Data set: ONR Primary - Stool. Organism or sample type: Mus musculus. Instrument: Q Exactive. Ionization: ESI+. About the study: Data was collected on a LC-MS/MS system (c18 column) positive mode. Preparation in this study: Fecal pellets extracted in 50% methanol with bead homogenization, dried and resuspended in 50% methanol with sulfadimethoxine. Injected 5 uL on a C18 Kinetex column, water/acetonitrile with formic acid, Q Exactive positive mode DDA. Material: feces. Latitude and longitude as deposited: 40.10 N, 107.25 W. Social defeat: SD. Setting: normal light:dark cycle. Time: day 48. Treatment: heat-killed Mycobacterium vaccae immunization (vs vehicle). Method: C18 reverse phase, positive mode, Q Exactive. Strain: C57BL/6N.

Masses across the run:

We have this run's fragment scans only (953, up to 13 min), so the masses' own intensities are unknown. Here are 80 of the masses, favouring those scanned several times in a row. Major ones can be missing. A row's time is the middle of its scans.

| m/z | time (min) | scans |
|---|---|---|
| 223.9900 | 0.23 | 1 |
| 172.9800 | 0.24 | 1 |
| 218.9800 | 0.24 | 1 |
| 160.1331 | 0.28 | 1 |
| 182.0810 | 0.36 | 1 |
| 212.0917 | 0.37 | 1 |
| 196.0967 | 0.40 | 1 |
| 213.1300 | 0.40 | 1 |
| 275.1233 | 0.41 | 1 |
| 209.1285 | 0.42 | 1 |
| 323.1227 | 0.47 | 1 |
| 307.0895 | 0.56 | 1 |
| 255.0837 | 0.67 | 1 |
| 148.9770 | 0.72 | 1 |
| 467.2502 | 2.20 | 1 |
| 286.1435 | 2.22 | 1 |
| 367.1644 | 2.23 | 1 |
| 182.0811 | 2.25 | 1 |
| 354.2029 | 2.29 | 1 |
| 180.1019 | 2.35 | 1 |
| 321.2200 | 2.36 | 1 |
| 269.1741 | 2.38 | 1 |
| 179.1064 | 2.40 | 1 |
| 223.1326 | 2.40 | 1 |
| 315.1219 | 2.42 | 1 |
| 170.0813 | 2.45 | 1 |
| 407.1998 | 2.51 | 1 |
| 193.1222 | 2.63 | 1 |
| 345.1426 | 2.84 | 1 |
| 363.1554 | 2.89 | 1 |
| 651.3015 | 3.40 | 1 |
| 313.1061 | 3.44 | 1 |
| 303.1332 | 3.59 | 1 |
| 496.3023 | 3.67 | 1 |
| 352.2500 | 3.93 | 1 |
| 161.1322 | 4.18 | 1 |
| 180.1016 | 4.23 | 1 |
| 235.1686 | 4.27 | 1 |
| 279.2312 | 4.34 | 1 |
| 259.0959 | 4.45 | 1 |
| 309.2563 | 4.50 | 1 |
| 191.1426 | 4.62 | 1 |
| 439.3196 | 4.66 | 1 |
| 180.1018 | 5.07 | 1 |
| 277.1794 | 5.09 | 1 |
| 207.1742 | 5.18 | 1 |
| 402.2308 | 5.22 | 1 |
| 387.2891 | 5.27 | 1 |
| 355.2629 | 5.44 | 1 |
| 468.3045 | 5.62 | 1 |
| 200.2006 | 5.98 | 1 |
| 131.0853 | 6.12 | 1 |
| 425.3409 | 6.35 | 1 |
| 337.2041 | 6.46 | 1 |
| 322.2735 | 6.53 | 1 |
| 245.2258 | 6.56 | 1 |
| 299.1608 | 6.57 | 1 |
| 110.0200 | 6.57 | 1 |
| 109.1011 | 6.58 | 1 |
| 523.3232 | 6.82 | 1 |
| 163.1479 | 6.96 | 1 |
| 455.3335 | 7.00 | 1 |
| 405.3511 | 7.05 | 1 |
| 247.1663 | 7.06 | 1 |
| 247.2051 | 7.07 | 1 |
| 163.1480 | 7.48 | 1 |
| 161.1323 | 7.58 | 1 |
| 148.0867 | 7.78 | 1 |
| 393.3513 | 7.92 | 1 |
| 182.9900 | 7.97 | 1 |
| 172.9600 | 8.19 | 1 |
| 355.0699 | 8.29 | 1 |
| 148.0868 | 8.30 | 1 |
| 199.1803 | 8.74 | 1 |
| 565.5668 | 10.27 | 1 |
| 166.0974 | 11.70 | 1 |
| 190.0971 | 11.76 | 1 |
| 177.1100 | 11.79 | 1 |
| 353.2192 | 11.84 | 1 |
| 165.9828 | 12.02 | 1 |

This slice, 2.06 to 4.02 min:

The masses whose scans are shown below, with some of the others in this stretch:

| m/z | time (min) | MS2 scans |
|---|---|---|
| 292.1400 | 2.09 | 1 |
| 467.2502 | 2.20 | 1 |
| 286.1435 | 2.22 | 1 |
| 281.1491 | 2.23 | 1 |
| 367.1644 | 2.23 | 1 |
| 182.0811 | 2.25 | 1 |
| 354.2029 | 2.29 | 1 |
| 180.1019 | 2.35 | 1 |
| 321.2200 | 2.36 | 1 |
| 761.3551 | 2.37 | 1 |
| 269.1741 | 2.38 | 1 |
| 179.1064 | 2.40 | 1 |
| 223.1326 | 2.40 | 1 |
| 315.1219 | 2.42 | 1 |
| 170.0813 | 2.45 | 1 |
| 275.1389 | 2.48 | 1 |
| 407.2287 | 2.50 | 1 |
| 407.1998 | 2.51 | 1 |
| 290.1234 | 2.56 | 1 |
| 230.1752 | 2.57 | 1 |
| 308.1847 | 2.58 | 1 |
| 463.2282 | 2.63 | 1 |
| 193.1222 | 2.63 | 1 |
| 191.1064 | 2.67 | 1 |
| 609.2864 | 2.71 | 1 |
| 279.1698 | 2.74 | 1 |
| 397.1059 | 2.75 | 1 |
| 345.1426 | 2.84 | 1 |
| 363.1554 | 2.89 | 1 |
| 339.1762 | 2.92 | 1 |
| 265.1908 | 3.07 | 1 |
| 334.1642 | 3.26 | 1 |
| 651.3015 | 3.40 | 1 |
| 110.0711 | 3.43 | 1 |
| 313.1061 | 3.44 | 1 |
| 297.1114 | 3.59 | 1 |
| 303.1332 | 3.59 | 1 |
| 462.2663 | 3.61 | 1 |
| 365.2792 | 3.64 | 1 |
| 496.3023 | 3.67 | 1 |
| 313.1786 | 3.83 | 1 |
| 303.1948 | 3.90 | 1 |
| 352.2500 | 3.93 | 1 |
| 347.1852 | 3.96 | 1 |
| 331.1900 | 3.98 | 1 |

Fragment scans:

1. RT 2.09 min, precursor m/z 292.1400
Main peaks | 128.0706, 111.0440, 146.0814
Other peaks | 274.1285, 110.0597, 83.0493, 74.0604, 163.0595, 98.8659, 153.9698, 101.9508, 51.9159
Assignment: Formula only (level 4): C13H17N5O3, [M+H]+.
Peaks: 146.0814: C6H12NO3+; 128.0706: C6H10NO2+; 111.0440: C6H7O2+; 110.0597: C6H8NO+; 83.0493: C5H7O+; 74.0604: C3H8NO+

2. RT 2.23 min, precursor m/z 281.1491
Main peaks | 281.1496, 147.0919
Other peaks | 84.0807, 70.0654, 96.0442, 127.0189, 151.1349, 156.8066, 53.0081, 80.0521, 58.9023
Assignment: The ion is C14H21N2O4+.
Peaks: 281.1496: C14H21N2O4+ (precursor); 147.0919: C9H11N2+; 96.0442: C5H6NO+; 84.0807: C5H10N+; 70.0654: C4H8N+

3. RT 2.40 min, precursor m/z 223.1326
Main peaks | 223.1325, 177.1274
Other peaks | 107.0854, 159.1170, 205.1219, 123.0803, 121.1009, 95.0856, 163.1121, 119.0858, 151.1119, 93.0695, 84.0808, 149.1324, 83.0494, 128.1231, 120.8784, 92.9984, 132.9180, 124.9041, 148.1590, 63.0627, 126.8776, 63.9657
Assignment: Ion C13H19O3+; neutral C13H18O3, RDBE 5; structure open.
Peaks: 223.1325: C13H19O3+ (precursor); 205.1219: C13H17O2+; 177.1274: C12H17O+; 163.1121: C11H15O+; 159.1170: C12H15+; 151.1119: C10H15O+; 149.1324: C11H17+; 123.0803: C8H11O+; 121.1009: C9H13+; 119.0858: C9H11+; 107.0854: C8H11+; 95.0856: C7H11+; 93.0695: C7H9+; 83.0494: C5H7O+

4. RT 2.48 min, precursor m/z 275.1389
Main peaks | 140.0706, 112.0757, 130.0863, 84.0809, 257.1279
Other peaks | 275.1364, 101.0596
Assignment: Ion C15H19N2O3+, likely [M+H]+ of C15H18N2O3; structure open.
Ranked candidates for C15H18N2O3 [M+H]+: O=C(O)CCCCNCC(=O)c1c[nH]c2ccccc12 (in silico), p=10%; other, p=90%
Peaks: 275.1364: C15H19N2O3+ (precursor); 257.1279: C15H17N2O2+; 140.0706: C7H10NO2+; 130.0863: C6H12NO2+; 112.0757: C6H10NO+; 101.0596: C5H9O2+; 84.0809: C5H10N+

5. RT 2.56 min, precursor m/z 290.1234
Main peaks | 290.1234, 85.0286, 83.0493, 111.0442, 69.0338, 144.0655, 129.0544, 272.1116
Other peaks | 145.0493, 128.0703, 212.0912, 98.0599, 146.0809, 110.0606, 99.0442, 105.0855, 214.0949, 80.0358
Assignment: The ion is C12H20NO7+.
Peaks: 290.1234: C12H20NO7+ (precursor); 212.0912: C10H14NO4+; 146.0809: C6H12NO3+; 145.0493: C6H9O4+; 144.0655: C6H10NO3+; 129.0544: C6H9O3+; 128.0703: C6H10NO2+; 111.0442: C6H7O2+; 110.0606: C6H8NO+; 99.0442: C5H7O2+; 98.0599: C5H8NO+; 85.0286: C4H5O2+; 83.0493: C5H7O+; 69.0338: C4H5O+

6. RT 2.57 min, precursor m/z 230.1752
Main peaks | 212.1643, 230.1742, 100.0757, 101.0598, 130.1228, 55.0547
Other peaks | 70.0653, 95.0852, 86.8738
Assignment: The ion is C12H24NO3+.
Peaks: 230.1742: C12H24NO3+ (precursor); 212.1643: C12H22NO2+; 130.1228: C7H16NO+; 101.0598: C5H9O2+; 100.0757: C5H10NO+; 95.0852: C7H11+; 70.0653: C4H8N+; 55.0547: C4H7+

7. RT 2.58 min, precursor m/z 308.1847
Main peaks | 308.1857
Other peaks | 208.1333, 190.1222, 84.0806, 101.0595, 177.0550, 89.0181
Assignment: Tentative composition C17H26NO4+.
Peaks: 308.1857: C17H26NO4+ (precursor); 208.1333: C12H18NO2+; 190.1222: C12H16NO+; 177.0550: C10H9O3+; 101.0595: C5H9O2+; 84.0806: C5H10N+

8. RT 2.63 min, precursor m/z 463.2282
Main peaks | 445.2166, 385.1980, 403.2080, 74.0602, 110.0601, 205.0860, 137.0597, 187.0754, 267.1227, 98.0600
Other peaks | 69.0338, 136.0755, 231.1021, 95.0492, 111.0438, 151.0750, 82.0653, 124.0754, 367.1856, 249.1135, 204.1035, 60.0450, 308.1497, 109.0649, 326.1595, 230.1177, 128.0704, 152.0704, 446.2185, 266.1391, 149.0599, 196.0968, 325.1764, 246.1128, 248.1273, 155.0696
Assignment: Tentative composition C20H35N2O10+.
Peaks: 445.2166: C20H33N2O9+; 403.2080: C18H31N2O8+; 385.1980: C18H29N2O7+; 367.1856: C18H27N2O6+; 326.1595: C16H24NO6+; 325.1764: C16H25N2O5+; 267.1227: C14H19O5+; 266.1391: C14H20NO4+; 248.1273: C14H18NO3+; 246.1128: C14H16NO3+; 231.1021: C14H15O3+; 230.1177: C14H16NO2+; 205.0860: C12H13O3+; 196.0968: C10H14NO3+; 187.0754: C12H11O2+; 155.0696: C8H11O3+; 152.0704: C8H10NO2+; 151.0750: C9H11O2+; 149.0599: C9H9O2+; 137.0597: C8H9O2+; 136.0755: C8H10NO+; 128.0704: C6H10NO2+; 124.0754: C7H10NO+; 111.0438: C6H7O2+; 110.0601: C6H8NO+; 109.0649: C7H9O+; 98.0600: C5H8NO+; 95.0492: C6H7O+; 82.0653: C5H8N+; 74.0602: C3H8NO+; 69.0338: C4H5O+; 60.0450: C2H6NO+

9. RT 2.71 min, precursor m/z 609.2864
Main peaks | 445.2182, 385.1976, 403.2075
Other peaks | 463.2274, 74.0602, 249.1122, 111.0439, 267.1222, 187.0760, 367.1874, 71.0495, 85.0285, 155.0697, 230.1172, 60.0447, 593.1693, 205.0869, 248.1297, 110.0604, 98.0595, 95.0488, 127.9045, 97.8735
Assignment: Candidate ion formulas, none certain: C26H45N2O14+ 0.46. Small ions: 111.0439 C6H7O2+, 110.0604 C6H8NO+, 85.0285 C4H5O2+, 74.0602 C3H8NO+, 71.0495 C4H7O+, 60.0447 C2H6NO+.

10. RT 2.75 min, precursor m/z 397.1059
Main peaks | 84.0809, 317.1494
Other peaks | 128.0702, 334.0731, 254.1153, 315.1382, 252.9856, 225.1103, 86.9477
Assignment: Losses from the precursor: SO3 to 317.1494. Small ions: 84.0809 C5H10N+.

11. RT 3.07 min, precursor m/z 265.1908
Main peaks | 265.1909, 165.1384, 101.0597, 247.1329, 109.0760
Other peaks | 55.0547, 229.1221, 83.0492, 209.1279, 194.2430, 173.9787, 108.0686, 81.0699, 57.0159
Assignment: Tentative composition C15H25N2O2+.
Peaks: 265.1909: C15H25N2O2+ (precursor); 209.1279: C11H17N2O2+; 165.1384: C10H17N2+; 109.0760: C6H9N2+; 101.0597: C5H9O2+; 83.0492: C5H7O+; 81.0699: C6H9+; 55.0547: C4H7+

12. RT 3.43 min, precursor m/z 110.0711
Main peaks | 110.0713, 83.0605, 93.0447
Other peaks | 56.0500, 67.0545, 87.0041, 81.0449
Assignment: The ion is C5H8N3+. May be an in-source fragment.
Peaks: 110.0713: C5H8N3+ (precursor); 93.0447: C5H5N2+; 83.0605: C4H7N2+; 81.0449: C4H5N2+; 56.0500: C3H6N+

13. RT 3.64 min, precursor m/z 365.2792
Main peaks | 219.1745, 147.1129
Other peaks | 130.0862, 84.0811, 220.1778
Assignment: Ion C21H37N2O3+, likely [M+H]+ of C21H36N2O3; structure open.
Ranked candidates for C21H36N2O3 [M+H]+: CC(C)(C)c1cc(CNCCCCC(N)C(=O)O)cc(C(C)(C)C)c1O (in silico), p=20%; other, p=80%
Peaks: 219.1745: C15H23O+; 147.1129: C6H15N2O2+; 130.0862: C6H12NO2+; 84.0811: C5H10N+

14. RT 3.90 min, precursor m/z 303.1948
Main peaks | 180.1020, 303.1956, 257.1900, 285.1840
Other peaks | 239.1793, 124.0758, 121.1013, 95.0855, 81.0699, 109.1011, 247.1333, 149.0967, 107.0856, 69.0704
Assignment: Tentative composition C19H27O3+. This scan alone may not settle the call.

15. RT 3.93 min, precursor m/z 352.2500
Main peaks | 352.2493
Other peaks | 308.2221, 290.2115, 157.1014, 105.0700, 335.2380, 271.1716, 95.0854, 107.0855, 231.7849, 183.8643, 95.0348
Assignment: Tentative composition C20H34NO4+.
Peaks: 352.2493: C20H34NO4+ (precursor); 308.2221: C18H30NO3+; 290.2115: C18H28NO2+; 157.1014: C12H13+; 107.0855: C8H11+; 105.0700: C8H9+; 95.0854: C7H11+; 95.0348: C2H7O4+

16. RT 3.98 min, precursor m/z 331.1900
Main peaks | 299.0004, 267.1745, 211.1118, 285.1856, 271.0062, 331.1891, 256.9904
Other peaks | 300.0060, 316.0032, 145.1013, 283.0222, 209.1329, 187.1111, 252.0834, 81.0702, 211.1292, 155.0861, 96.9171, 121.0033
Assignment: The ion is C20H27O4+. This scan alone may not settle the call.

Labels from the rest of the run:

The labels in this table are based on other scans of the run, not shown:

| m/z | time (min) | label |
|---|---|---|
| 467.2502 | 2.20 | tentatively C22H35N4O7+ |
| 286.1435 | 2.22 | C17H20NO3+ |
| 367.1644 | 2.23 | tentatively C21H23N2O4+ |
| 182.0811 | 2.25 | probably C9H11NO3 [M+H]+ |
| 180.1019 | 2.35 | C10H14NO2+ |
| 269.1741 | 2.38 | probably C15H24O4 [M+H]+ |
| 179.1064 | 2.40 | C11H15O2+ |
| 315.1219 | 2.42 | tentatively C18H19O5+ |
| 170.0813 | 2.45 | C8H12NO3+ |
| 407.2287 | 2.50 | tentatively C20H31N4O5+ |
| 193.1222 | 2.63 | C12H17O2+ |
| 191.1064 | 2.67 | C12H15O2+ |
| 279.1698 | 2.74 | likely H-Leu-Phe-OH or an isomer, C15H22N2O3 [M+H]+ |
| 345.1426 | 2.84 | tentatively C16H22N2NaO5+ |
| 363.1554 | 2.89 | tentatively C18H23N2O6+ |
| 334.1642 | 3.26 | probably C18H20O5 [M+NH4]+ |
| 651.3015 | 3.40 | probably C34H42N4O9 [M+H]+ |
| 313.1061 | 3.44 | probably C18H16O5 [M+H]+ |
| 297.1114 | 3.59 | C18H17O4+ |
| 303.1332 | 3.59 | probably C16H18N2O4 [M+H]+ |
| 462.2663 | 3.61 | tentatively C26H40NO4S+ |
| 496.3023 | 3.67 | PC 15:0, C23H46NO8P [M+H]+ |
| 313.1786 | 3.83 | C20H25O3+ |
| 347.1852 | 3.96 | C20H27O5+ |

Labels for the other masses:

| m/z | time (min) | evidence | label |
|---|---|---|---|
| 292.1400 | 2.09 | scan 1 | probably C13H17N5O3 [M+H]+ |
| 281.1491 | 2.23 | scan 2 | C14H21N2O4+ |
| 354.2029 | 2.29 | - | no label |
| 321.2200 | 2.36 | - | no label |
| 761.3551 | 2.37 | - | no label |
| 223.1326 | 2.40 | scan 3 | C13H19O3+ |
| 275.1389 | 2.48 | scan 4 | probably C15H18N2O3 [M+H]+ |
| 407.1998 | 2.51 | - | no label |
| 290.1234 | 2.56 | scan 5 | C12H20NO7+ |
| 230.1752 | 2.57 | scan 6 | C12H24NO3+ |
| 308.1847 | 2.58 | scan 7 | tentatively C17H26NO4+ |
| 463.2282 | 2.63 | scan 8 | tentatively C20H35N2O10+ |
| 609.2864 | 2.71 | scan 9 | no label |
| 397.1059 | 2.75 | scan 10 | no label |
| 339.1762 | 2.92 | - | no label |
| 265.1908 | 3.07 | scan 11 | tentatively C15H25N2O2+ |
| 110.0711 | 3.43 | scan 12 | C5H8N3+ |
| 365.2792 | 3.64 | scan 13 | probably C21H36N2O3 [M+H]+ |
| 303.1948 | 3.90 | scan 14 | tentatively C19H27O3+ |
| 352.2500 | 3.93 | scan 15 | tentatively C20H34NO4+ |
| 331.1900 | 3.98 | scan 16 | probably C20H27O4+ |